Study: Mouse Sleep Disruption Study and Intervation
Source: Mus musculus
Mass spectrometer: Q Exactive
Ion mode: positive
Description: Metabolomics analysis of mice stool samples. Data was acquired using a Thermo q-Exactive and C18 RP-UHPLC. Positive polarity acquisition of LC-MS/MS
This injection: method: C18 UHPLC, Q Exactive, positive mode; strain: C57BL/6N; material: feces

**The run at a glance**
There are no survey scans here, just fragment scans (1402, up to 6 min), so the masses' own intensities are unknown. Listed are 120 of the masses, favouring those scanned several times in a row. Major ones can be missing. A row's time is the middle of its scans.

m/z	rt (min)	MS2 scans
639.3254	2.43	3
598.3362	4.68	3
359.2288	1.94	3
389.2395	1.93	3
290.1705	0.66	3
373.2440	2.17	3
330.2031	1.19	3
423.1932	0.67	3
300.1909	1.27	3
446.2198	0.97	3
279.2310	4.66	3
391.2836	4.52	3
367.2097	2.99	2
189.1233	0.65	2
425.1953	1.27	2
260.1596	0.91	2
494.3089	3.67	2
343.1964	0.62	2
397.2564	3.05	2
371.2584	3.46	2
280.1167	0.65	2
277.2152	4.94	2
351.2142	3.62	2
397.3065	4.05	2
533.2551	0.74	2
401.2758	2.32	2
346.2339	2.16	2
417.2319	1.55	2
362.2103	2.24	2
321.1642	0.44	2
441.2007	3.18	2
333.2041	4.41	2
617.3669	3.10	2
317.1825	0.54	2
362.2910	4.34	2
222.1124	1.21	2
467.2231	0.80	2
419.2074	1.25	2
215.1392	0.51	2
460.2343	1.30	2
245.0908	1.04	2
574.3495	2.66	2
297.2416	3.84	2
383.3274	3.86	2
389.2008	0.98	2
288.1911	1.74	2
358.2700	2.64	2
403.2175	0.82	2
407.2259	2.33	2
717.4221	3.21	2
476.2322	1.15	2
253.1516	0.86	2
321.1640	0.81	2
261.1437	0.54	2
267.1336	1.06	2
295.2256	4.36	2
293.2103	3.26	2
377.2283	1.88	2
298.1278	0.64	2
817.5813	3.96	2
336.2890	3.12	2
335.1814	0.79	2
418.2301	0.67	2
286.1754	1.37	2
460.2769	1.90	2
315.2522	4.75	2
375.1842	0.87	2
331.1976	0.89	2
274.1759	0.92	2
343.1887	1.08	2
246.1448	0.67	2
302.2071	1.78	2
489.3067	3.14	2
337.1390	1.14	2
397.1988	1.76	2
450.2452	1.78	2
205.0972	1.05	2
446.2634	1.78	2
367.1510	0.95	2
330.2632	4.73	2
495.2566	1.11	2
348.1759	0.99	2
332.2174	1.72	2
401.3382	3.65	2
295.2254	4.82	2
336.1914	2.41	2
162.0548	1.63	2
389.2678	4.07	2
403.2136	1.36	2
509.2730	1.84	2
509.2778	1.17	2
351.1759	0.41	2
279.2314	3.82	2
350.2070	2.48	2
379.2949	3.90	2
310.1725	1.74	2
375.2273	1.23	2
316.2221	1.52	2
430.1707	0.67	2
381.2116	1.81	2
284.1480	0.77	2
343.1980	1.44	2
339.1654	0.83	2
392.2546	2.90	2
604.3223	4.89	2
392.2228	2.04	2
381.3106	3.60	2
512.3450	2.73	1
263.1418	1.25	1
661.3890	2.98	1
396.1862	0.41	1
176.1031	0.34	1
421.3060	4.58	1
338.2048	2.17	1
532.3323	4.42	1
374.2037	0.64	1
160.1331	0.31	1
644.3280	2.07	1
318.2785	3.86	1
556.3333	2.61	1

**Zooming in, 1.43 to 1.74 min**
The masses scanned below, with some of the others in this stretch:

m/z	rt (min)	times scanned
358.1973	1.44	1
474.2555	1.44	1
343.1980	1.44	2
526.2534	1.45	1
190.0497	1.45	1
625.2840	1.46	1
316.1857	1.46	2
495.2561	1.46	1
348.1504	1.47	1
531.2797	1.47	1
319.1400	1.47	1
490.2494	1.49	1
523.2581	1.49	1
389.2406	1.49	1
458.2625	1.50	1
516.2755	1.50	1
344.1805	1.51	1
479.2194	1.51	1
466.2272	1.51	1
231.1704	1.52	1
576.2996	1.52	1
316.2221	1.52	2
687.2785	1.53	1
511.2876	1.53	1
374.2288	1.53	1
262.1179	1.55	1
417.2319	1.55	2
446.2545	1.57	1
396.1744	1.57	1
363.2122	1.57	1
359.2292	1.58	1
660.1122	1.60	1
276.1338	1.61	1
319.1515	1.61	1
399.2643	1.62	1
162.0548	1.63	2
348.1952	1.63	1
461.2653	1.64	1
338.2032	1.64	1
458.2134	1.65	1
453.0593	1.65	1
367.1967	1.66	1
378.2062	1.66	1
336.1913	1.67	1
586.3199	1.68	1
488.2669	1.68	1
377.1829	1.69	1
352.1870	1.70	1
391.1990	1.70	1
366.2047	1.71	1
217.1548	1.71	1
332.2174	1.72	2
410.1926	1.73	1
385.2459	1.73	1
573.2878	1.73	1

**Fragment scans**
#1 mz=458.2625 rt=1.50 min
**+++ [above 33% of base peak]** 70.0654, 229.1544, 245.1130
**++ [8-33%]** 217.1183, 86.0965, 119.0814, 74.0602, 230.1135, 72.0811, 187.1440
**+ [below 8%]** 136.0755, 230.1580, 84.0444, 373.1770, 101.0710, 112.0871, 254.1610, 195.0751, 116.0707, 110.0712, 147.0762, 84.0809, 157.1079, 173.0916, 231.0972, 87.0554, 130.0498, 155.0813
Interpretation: Tentative composition C20H36N5O7+. Estimated probability 0.73.
Fragment ions: 70.0654 C4H8N+; 72.0811 C4H10N+; 74.0602 C3H8NO+; 84.0444 C4H6NO+; 84.0809 C5H10N+; 86.0965 C5H12N+; 87.0554 C3H7N2O+; 101.0710 C4H9N2O+; 110.0712 C5H8N3+; 112.0871 C5H10N3+; 116.0707 C5H10NO2+; 119.0814 C4H11N2O2+; 136.0755 C8H10NO+; 147.0762 C5H11N2O3+; 157.1079 C6H13N4O+; 173.0916 C7H13N2O3+; 187.1440 C9H19N2O2+; 217.1183 C9H17N2O4+; 229.1544 C11H21N2O3+; 230.1135 C9H16N3O4+; 231.0972 C9H15N2O5+; 245.1130 C10H17N2O5+

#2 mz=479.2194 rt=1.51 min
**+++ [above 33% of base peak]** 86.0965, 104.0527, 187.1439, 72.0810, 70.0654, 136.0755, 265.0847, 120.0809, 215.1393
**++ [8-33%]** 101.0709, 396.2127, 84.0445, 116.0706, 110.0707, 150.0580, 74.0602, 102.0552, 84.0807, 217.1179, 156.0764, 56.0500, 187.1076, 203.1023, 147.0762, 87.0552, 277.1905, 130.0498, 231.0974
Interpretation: Likely formula C19H34N4O8S ([M+H]+, ion C19H35N4O8S+). A better scan would help confirm this. Estimated probability 0.79.
Fragment ions: 56.0500 C3H6N+; 70.0654 C4H8N+; 72.0810 C4H10N+; 74.0602 C3H8NO+; 84.0445 C4H6NO+; 84.0807 C5H10N+; 86.0965 C5H12N+; 87.0552 C3H7N2O+; 101.0709 C4H9N2O+; 102.0552 C4H8NO2+; 104.0527 C4H10NS+; 110.0707 C5H8N3+; 116.0706 C5H10NO2+; 130.0498 C5H8NO3+; 136.0755 C8H10NO+; 147.0762 C5H11N2O3+; 150.0580 C5H12NO2S+; 156.0764 C6H10N3O2+; 187.1076 C8H15N2O3+; 187.1439 C9H19N2O2+; 203.1023 C8H15N2O4+; 215.1393 C10H19N2O3+; 217.1179 C9H17N2O4+; 231.0974 C9H15N2O5+; 265.0847 C9H17N2O5S+; 277.1905 C16H25N2O2+; 396.2127 C19H30N3O6+

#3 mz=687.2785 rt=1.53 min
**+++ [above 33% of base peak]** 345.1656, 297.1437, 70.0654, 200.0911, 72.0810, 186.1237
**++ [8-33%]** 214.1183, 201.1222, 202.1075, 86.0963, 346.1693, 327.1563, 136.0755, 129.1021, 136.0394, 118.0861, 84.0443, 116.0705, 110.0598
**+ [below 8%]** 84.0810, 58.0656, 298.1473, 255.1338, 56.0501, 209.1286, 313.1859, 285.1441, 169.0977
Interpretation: Fragments with one fitting formula: 118.0861 C5H12NO2+, 116.0705 C5H10NO2+, 86.0963 C5H12N+, 84.0810 C5H10N+, 84.0443 C4H6NO+, 72.0810 C4H10N+, 70.0654 C4H8N+, 58.0656 C3H8N+, 56.0501 C3H6N+. Commonly read as 86.0963 (leucine or isoleucine immonium), 70.0654 (proline immonium), though other structures fit. No formula scored well. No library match.

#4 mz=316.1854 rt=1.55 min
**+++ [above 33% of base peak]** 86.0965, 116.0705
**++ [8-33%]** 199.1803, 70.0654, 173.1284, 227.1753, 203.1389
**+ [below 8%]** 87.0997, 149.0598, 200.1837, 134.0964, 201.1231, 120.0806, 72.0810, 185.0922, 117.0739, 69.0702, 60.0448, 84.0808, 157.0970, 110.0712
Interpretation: Likely formula C14H25N3O5 ([M+H]+, ion C14H26N3O5+). Estimated probability 0.99.
Structure candidates for C14H25N3O5 [M+H]+, most likely first: 0.17 Ser-Ile-Pro, CCC(C)C(NC(=O)C(N)CO)C(=O)N1CCCC1C(=O)O; 0.05 Ser-Leu-Pro, CC(C)CC(NC(=O)C(N)CO)C(=O)N1CCCC1C(=O)O; 0.05 Ile-Ser-Pro, CCC(C)C(N)C(=O)NC(CO)C(=O)N1CCCC1C(=O)O; 0.73 none of these
Fragment ions: 70.0654 C4H8N+; 86.0965 C5H12N+; 116.0705 C5H10NO2+; 149.0598 C9H9O2+; 173.1284 C8H17N2O2+; 199.1803 C11H23N2O+; 203.1389 C9H19N2O3+; 227.1753 C12H23N2O2+ loss of C2H3NO3

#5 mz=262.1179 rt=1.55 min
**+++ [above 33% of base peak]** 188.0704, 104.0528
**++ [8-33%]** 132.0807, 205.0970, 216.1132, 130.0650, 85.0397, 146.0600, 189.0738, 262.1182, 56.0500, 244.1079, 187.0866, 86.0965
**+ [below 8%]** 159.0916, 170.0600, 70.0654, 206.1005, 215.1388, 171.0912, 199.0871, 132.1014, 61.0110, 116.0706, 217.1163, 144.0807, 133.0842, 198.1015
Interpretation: Likely Glycyl-tryptophan, NCC(=O)NC(Cc1c[nH]c2ccccc12)C(=O)O or a close isomer (C13H15N3O3, [M+H]+). Estimated probability 0.73.
Fragment ions: 56.0500 C3H6N+; 70.0654 C4H8N+; 85.0397 C3H5N2O+; 86.0965 C5H12N+; 130.0650 C9H8N+; 132.0807 C9H10N+; 146.0600 C9H8NO+; 159.0916 C10H11N2+; 170.0600 C11H8NO+ loss of C2H8N2O2; 187.0866 C11H11N2O+ loss of C2H5NO2; 188.0704 C11H10NO2+ loss of C2H6N2O; 205.0970 C11H13N2O2+ loss of C2H3NO; 216.1132 C12H14N3O+ loss of CH2O2; 244.1079 C13H14N3O2+ loss of H2O; 262.1182 precursor

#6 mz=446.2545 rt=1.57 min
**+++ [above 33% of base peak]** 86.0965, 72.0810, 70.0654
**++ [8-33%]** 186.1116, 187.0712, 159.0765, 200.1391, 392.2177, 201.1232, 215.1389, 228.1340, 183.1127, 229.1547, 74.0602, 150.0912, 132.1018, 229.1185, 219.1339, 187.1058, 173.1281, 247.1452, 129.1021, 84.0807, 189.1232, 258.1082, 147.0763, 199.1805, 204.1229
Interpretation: Fragments with one fitting formula: 86.0965 C5H12N+, 84.0807 C5H10N+, 74.0602 C3H8NO+, 72.0810 C4H10N+, 70.0654 C4H8N+. Commonly read as 86.0965 (leucine or isoleucine immonium), 70.0654 (proline immonium), though other structures fit. No formula scored well. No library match.

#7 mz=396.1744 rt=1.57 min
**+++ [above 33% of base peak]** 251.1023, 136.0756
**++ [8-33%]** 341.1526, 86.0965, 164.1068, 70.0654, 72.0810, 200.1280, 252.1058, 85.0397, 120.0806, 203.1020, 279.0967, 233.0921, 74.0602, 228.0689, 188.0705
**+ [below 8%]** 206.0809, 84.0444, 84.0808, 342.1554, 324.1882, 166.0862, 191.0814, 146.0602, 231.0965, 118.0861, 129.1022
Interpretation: Tentatively Asp-Tyr-Val, CC(C)C(NC(=O)C(Cc1ccc(O)cc1)NC(=O)C(N)CC(=O)O)C(=O)O or a related isomer (C18H25N3O7, [M+H]+). Estimated probability 0.60.
Fragment ions: 70.0654 C4H8N+; 72.0810 C4H10N+; 74.0602 C3H8NO+; 84.0444 C4H6NO+; 84.0808 C5H10N+; 85.0397 C3H5N2O+; 86.0965 C5H12N+; 118.0861 C5H12NO2+; 129.1022 C6H13N2O+; 136.0756 C8H10NO+; 146.0602 C9H8NO+; 164.1068 C10H14NO+; 166.0862 C9H12NO2+; 188.0705 C11H10NO2+; 191.0814 C10H11N2O2+; 200.1280 C10H18NO3+; 203.1020 C8H15N2O4+; 206.0809 C11H12NO3+; 231.0965 C9H15N2O5+; 233.0921 C12H13N2O3+; 251.1023 C12H15N2O4+; 279.0967 C13H15N2O5+

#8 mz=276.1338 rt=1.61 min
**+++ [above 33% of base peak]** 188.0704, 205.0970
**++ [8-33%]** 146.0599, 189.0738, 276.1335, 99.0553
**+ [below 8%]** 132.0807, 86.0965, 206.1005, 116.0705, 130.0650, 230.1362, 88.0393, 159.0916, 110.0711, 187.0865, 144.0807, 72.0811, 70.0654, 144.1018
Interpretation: Likely Alanyl-tryptophan, CC(N)C(=O)NC(Cc1c[nH]c2ccccc12)C(=O)O or a close isomer (C14H17N3O3, [M+H]+). Estimated probability 0.73. Likely class: Carboxylic acids and derivatives.
Fragment ions: 86.0965 C5H12N+; 88.0393 C3H6NO2+; 99.0553 C4H7N2O+; 116.0705 C5H10NO2+; 130.0650 C9H8N+; 132.0807 C9H10N+; 146.0599 C9H8NO+; 159.0916 C10H11N2+; 188.0704 C11H10NO2+ loss of C3H8N2O; 205.0970 C11H13N2O2+ loss of C3H5NO; 276.1335 precursor

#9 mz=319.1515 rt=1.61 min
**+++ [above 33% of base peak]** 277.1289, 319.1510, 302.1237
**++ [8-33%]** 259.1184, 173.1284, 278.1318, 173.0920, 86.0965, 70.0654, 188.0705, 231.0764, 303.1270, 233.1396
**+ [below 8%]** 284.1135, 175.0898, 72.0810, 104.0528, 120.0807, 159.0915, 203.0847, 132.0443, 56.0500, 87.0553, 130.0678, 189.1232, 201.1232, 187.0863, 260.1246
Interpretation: Tentative composition C14H19N6O3+. Estimated probability 0.77.
Fragment ions: 70.0654 C4H8N+; 72.0810 C4H10N+; 86.0965 C5H12N+; 159.0915 C10H11N2+; 173.0920 C7H13N2O3+; 188.0705 C11H10NO2+; 231.0764 C12H11N2O3+ loss of C2H8N4; 233.1396 C12H17N4O+ loss of C2H2N2O2; 259.1184 C13H15N4O2+ loss of CH4N2O; 277.1289 C13H17N4O3+ loss of CH2N2; 284.1135 C14H14N5O2+ loss of H2O + NH3; 302.1237 C14H16N5O3+ loss of NH3; 319.1510 precursor

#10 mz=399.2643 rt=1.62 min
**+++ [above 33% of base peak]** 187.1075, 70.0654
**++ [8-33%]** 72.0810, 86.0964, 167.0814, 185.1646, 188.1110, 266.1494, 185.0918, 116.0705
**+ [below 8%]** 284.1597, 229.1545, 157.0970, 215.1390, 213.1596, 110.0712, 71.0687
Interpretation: Fragments with one fitting formula: 116.0705 C5H10NO2+, 86.0964 C5H12N+, 72.0810 C4H10N+, 70.0654 C4H8N+. Commonly read as 86.0964 (leucine or isoleucine immonium), 70.0654 (proline immonium), though other structures fit. Formula candidates: C24H35N2O3+ 0.23. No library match.

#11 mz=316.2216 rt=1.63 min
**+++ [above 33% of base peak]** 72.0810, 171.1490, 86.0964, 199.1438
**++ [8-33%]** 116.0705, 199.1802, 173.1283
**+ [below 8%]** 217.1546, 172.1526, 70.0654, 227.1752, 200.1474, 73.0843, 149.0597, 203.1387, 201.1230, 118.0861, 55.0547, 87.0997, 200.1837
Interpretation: Likely CC(C)C(N)C(=O)NC(C(=O)NC(C(=O)O)C(C)C)C(C)C or a close isomer (C15H29N3O4, [M+H]+). Estimated probability 0.71.
Fragment ions: 70.0654 C4H8N+; 72.0810 C4H10N+; 86.0964 C5H12N+; 116.0705 C5H10NO2+; 171.1490 C9H19N2O+; 173.1283 C8H17N2O2+; 199.1438 C10H19N2O2+; 199.1802 C11H23N2O+; 217.1546 C10H21N2O3+ loss of C5H9NO; 227.1752 C12H23N2O2+ loss of C3H7NO2

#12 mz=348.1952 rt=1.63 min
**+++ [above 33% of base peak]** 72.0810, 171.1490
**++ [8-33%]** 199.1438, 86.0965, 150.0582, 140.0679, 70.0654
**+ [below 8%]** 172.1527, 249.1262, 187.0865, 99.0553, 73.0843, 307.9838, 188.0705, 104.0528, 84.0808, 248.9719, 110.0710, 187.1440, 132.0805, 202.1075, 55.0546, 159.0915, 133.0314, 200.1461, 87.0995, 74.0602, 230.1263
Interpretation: Tentatively Val-Val-Met, CSCCC(NC(=O)C(NC(=O)C(N)C(C)C)C(C)C)C(=O)O or a related isomer (C15H29N3O4S, [M+H]+). Estimated probability 0.54.
Fragment ions: 70.0654 C4H8N+; 72.0810 C4H10N+; 86.0965 C5H12N+; 99.0553 C4H7N2O+; 150.0582 C5H12NO2S+; 171.1490 C9H19N2O+; 187.0865 C11H11N2O+; 199.1438 C10H19N2O2+; 249.1262 C10H21N2O3S+ loss of C5H9NO

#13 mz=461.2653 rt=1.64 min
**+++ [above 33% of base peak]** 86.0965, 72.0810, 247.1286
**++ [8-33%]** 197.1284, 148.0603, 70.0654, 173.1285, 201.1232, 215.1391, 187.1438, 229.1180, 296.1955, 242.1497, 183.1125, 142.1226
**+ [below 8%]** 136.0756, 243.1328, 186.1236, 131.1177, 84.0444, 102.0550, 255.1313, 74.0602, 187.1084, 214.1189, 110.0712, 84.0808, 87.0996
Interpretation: Fragments with one fitting formula: 102.0550 C4H8NO2+, 86.0965 C5H12N+, 84.0444 C4H6NO+, 74.0602 C3H8NO+, 72.0810 C4H10N+, 70.0654 C4H8N+. Commonly read as 86.0965 (leucine or isoleucine immonium), 70.0654 (proline immonium), though other structures fit. Formula candidates: C25H37N2O6+ 0.10. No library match.

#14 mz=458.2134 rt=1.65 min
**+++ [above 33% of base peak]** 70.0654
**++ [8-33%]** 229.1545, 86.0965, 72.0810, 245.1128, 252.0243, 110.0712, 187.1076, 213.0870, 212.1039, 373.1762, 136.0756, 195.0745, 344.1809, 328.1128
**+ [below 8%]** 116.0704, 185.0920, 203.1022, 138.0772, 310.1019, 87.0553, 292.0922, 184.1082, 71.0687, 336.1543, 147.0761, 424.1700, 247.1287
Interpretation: Tentative composition C20H32N3O9+. This ion alone may not settle the call. Estimated probability 0.51.
Fragment ions: 70.0654 C4H8N+; 72.0810 C4H10N+; 86.0965 C5H12N+; 87.0553 C3H7N2O+; 110.0712 C5H8N3+; 116.0704 C5H10NO2+; 136.0756 C8H10NO+; 147.0761 C5H11N2O3+; 184.1082 C8H14N3O2+; 185.0920 C8H13N2O3+; 187.1076 C8H15N2O3+; 203.1022 C8H15N2O4+; 212.1039 C9H14N3O3+; 213.0870 C9H13N2O4+; 229.1545 C11H21N2O3+; 245.1128 C10H17N2O5+; 247.1287 C10H19N2O5+; 310.1019 C13H16N3O6+; 328.1128 C13H18N3O7+; 336.1543 C16H22N3O5+; 344.1809 C15H26N3O6+; 424.1700 C19H26N3O8+

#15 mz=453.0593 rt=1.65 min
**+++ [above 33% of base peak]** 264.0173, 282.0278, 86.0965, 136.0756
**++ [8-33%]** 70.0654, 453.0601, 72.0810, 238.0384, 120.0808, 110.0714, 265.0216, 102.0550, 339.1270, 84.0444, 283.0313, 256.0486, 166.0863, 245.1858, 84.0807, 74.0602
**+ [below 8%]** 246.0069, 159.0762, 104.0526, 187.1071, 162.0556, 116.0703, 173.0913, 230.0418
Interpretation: Fragments with one fitting formula: 116.0703 C5H10NO2+, 102.0550 C4H8NO2+, 86.0965 C5H12N+, 84.0807 C5H10N+, 84.0444 C4H6NO+, 74.0602 C3H8NO+, 72.0810 C4H10N+, 70.0654 C4H8N+. Commonly read as 86.0965 (leucine or isoleucine immonium), 70.0654 (proline immonium), though other structures fit. Formula candidates: C18H17N2O10S+ 0.29. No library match.

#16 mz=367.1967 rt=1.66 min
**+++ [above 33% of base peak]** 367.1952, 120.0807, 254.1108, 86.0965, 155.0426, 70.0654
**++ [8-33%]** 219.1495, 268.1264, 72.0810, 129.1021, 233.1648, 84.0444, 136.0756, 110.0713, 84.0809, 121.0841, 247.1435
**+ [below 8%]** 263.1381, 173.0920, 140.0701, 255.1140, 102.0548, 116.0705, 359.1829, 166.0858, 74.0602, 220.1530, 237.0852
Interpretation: Likely formula C15H28N4O5 ([M+Na]+, ion C15H28N4NaO5+). Estimated probability 0.78.
Fragment ions: 70.0654 C4H8N+; 72.0810 C4H10N+; 74.0602 C3H8NO+; 84.0444 C4H6NO+; 84.0809 C5H10N+; 86.0965 C5H12N+; 102.0548 C4H8NO2+; 110.0713 C5H8N3+; 116.0705 C5H10NO2+; 129.1021 C6H13N2O+; 136.0756 C8H10NO+; 140.0701 C7H10NO2+; 155.0426 C4H8N2NaO3+; 166.0858 C9H12NO2+; 173.0920 C7H13N2O3+; 219.1495 C13H19N2O+; 233.1648 C14H21N2O+; 237.0852 C9H14N2NaO4+; 247.1435 C14H19N2O2+; 254.1108 C9H17N3NaO4+; 268.1264 C10H19N3NaO4+ loss of C5H9NO; 367.1952 precursor

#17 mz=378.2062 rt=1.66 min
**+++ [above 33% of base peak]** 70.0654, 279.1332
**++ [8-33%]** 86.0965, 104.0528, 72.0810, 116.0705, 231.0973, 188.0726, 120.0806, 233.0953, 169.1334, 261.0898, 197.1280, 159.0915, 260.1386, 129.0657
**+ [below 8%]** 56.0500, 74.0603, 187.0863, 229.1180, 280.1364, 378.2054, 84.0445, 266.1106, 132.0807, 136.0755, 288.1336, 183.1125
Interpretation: Fragments with one fitting formula: 159.0915 C10H11N2+, 132.0807 C9H10N+, 116.0705 C5H10NO2+, 86.0965 C5H12N+, 84.0445 C4H6NO+, 74.0603 C3H8NO+, 72.0810 C4H10N+, 70.0654 C4H8N+, 56.0500 C3H6N+. Commonly read as 86.0965 (leucine or isoleucine immonium), 70.0654 (proline immonium), though other structures fit. No formula scored well. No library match.

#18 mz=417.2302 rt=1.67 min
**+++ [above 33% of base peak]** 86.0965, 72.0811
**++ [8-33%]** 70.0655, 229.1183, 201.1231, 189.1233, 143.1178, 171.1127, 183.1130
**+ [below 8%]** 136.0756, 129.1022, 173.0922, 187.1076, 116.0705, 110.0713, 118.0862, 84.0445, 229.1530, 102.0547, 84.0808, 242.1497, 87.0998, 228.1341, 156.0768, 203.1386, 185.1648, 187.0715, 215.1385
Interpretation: Fragments with one fitting formula: 118.0862 C5H12NO2+, 116.0705 C5H10NO2+, 102.0547 C4H8NO2+, 86.0965 C5H12N+, 84.0808 C5H10N+, 84.0445 C4H6NO+, 72.0811 C4H10N+, 70.0655 C4H8N+. Commonly read as 86.0965 (leucine or isoleucine immonium), 70.0655 (proline immonium), though other structures fit. No formula scored well. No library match.

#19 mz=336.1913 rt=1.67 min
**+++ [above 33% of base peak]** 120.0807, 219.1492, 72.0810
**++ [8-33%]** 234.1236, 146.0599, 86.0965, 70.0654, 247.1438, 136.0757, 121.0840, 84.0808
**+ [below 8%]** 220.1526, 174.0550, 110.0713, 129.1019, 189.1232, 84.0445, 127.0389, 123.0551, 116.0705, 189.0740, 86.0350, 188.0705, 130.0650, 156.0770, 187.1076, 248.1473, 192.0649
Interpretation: Likely formula C17H25N3O4 ([M+H]+, ion C17H26N3O4+). Estimated probability 0.98.
Structure candidates for C17H25N3O4 [M+H]+, most likely first: 0.10 Phe-Val-Ala, CC(NC(=O)C(NC(=O)C(N)Cc1ccccc1)C(C)C)C(=O)O; 0.07 Phe-Ala-Val, CC(NC(=O)C(N)Cc1ccccc1)C(=O)NC(C(=O)O)C(C)C; 0.83 none of these
Fragment ions: 70.0654 C4H8N+; 72.0810 C4H10N+; 84.0445 C4H6NO+; 84.0808 C5H10N+; 86.0965 C5H12N+; 110.0713 C5H8N3+; 116.0705 C5H10NO2+; 123.0551 C6H7N2O+; 127.0389 C6H7O3+; 129.1019 C6H13N2O+; 136.0757 C8H10NO+; 146.0599 C9H8NO+; 174.0550 C10H8NO2+; 189.1232 C8H17N2O3+; 219.1492 C13H19N2O+; 234.1236 C12H16N3O2+; 247.1438 C14H19N2O2+ loss of C3H7NO2

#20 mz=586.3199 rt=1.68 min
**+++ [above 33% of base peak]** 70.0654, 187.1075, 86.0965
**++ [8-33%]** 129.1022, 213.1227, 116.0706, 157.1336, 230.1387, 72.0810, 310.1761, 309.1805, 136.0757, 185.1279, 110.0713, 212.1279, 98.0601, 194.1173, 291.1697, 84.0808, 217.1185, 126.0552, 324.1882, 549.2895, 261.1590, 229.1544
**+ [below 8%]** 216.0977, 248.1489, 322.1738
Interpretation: Likely formula C25H43N7O9 ([M+H]+, ion C25H44N7O9+). A better scan would help confirm this. Estimated probability 0.87.
Fragment ions: 70.0654 C4H8N+; 72.0810 C4H10N+; 84.0808 C5H10N+; 86.0965 C5H12N+; 98.0601 C5H8NO+; 110.0713 C5H8N3+; 116.0706 C5H10NO2+; 126.0552 C6H8NO2+; 129.1022 C6H13N2O+; 136.0757 C8H10NO+; 157.1336 C8H17N2O+; 185.1279 C9H17N2O2+; 187.1075 C8H15N2O3+; 194.1173 C11H16NO2+; 212.1279 C11H18NO3+; 213.1227 C10H17N2O3+; 229.1544 C11H21N2O3+; 261.1590 C15H21N2O2+; 291.1697 C16H23N2O3+; 324.1882 C11H26N5O6+

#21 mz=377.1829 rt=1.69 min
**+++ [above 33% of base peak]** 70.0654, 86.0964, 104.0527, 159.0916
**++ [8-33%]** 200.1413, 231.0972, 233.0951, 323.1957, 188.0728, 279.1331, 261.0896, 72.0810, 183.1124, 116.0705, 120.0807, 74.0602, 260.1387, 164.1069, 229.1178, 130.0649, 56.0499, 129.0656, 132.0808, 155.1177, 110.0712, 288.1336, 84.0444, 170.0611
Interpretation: Tentatively Ile-Asn-Met, CCC(C)C(N)C(=O)NC(CC(N)=O)C(=O)NC(CCSC)C(=O)O or a related isomer (C15H28N4O5S, [M+H]+). A better scan would help confirm this. Estimated probability 0.51.
Fragment ions: 56.0499 C3H6N+; 70.0654 C4H8N+; 72.0810 C4H10N+; 74.0602 C3H8NO+; 84.0444 C4H6NO+; 86.0964 C5H12N+; 104.0527 C4H10NS+; 110.0712 C5H8N3+; 116.0705 C5H10NO2+; 129.0656 C5H9N2O2+; 130.0649 C9H8N+; 132.0808 C9H10N+; 155.1177 C8H15N2O+; 159.0916 C10H11N2+; 164.1069 C10H14NO+; 170.0611 C11H8NO+; 183.1124 C9H15N2O2+; 229.1178 C10H17N2O4+; 231.0972 C9H15N2O5+; 233.0951 C9H17N2O3S+; 260.1387 C14H18N3O2+; 261.0896 C10H17N2O4S+; 279.1331 C14H19N2O4+

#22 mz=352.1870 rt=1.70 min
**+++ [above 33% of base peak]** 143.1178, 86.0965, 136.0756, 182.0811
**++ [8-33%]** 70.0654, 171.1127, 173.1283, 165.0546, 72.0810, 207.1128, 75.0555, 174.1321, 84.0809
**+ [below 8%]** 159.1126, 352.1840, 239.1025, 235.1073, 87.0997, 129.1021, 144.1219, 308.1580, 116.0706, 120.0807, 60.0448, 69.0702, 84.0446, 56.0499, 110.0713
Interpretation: Likely formula C17H25N3O5 ([M+H]+, ion C17H26N3O5+). Estimated probability 0.99.
Structure candidates for C17H25N3O5 [M+H]+, most likely first: 0.07 Gly-Leu-Tyr, CC(C)CC(NC(=O)CN)C(=O)NC(Cc1ccc(O)cc1)C(=O)O; 0.06 Gly-Ile-Tyr, CCC(C)C(NC(=O)CN)C(=O)NC(Cc1ccc(O)cc1)C(=O)O; 0.06 Ile-Gly-Tyr, CCC(C)C(N)C(=O)NCC(=O)NC(Cc1ccc(O)cc1)C(=O)O; 0.05 Leu-Gly-Tyr, CC(C)CC(N)C(=O)NCC(=O)NC(Cc1ccc(O)cc1)C(=O)O; 0.76 none of these
Fragment ions: 56.0499 C3H6N+; 60.0448 C2H6NO+; 69.0702 C5H9+; 70.0654 C4H8N+; 72.0810 C4H10N+; 75.0555 C2H7N2O+; 84.0446 C4H6NO+; 84.0809 C5H10N+; 86.0965 C5H12N+; 110.0713 C5H8N3+; 116.0706 C5H10NO2+; 129.1021 C6H13N2O+; 136.0756 C8H10NO+; 143.1178 C7H15N2O+; 159.1126 C7H15N2O2+; 165.0546 C9H9O3+; 171.1127 C8H15N2O2+; 173.1283 C8H17N2O2+; 182.0811 C9H12NO3+; 207.1128 C11H15N2O2+; 235.1073 C12H15N2O3+; 239.1025 C11H15N2O4+; 352.1840 precursor

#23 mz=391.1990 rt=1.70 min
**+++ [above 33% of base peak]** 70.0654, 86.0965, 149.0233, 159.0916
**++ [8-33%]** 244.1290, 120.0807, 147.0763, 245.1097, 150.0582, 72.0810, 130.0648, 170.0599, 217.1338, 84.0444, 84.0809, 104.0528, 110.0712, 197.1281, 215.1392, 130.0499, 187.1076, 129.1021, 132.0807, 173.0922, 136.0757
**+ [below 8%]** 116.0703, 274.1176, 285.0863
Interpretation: Likely formula C19H26N4O5 ([M+H]+, ion C19H27N4O5+). A better scan would help confirm this. Estimated probability 0.84.
Structure candidates for C19H26N4O5 [M+H]+, most likely first: 0.06 Pro-Phe-Gln, NC(=O)CCC(NC(=O)C(Cc1ccccc1)NC(=O)C1CCCN1)C(=O)O; 0.05 Pro-Gln-Phe, NC(=O)CCC(NC(=O)C1CCCN1)C(=O)NC(Cc1ccccc1)C(=O)O; 0.89 none of these
Fragment ions: 70.0654 C4H8N+; 72.0810 C4H10N+; 84.0444 C4H6NO+; 84.0809 C5H10N+; 86.0965 C5H12N+; 110.0712 C5H8N3+; 116.0703 C5H10NO2+; 129.1021 C6H13N2O+; 130.0499 C5H8NO3+; 130.0648 C9H8N+; 132.0807 C9H10N+; 136.0757 C8H10NO+; 147.0763 C5H11N2O3+; 149.0233 C8H5O3+; 159.0916 C10H11N2+; 170.0599 C11H8NO+; 173.0922 C7H13N2O3+; 187.1076 C8H15N2O3+; 197.1281 C10H17N2O2+; 215.1392 C10H19N2O3+; 217.1338 C13H17N2O+; 244.1290 C10H18N3O4+; 274.1176 C14H16N3O3+

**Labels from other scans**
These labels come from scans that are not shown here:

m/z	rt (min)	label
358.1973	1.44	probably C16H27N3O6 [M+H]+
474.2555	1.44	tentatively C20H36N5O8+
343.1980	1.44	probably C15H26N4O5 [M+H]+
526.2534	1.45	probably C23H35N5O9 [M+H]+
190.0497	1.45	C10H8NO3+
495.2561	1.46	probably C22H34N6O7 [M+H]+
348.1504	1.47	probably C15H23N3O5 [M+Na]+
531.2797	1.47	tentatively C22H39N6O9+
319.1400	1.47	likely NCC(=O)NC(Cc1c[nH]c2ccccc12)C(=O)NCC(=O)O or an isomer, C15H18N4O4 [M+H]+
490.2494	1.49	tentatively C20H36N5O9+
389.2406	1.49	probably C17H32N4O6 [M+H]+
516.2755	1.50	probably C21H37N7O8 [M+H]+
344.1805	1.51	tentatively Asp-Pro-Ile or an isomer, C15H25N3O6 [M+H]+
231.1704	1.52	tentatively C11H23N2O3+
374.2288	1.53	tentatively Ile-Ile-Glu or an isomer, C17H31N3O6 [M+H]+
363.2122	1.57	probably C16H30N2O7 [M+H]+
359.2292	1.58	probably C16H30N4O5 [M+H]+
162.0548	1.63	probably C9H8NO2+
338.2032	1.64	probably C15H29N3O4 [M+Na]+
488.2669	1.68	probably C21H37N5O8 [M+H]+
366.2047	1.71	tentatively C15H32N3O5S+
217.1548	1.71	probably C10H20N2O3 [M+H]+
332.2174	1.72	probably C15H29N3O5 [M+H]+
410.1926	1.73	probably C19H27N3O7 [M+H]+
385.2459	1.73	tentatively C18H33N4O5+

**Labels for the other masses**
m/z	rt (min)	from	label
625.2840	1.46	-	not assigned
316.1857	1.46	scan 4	probably C14H25N3O5 [M+H]+
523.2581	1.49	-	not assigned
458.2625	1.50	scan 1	tentatively C20H36N5O7+
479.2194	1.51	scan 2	probably C19H34N4O8S [M+H]+
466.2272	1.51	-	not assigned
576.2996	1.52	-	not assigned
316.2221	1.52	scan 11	likely CC(C)C(N)C(=O)NC(C(=O)NC(C(=O)O)C(C)C)C(C)C or an isomer, C15H29N3O4 [M+H]+
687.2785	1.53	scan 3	not assigned
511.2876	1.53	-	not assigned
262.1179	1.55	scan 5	likely Glycyl-tryptophan or an isomer, C13H15N3O3 [M+H]+
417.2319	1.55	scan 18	not assigned
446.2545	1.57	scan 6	not assigned
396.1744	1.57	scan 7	tentatively Asp-Tyr-Val or an isomer, C18H25N3O7 [M+H]+
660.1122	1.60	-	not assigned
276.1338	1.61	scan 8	likely Alanyl-tryptophan or an isomer, C14H17N3O3 [M+H]+
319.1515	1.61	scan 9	tentatively C14H19N6O3+
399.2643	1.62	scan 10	not assigned
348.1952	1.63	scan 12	tentatively Val-Val-Met or an isomer, C15H29N3O4S [M+H]+
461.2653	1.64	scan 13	not assigned
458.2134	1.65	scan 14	tentatively C20H32N3O9+
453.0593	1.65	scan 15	not assigned
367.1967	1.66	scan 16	probably C15H28N4O5 [M+Na]+
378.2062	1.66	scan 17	not assigned
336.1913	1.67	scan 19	probably C17H25N3O4 [M+H]+
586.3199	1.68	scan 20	probably C25H43N7O9 [M+H]+
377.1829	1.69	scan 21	tentatively Ile-Asn-Met or an isomer, C15H28N4O5S [M+H]+
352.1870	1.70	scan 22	probably C17H25N3O5 [M+H]+
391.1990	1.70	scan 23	probably C19H26N4O5 [M+H]+
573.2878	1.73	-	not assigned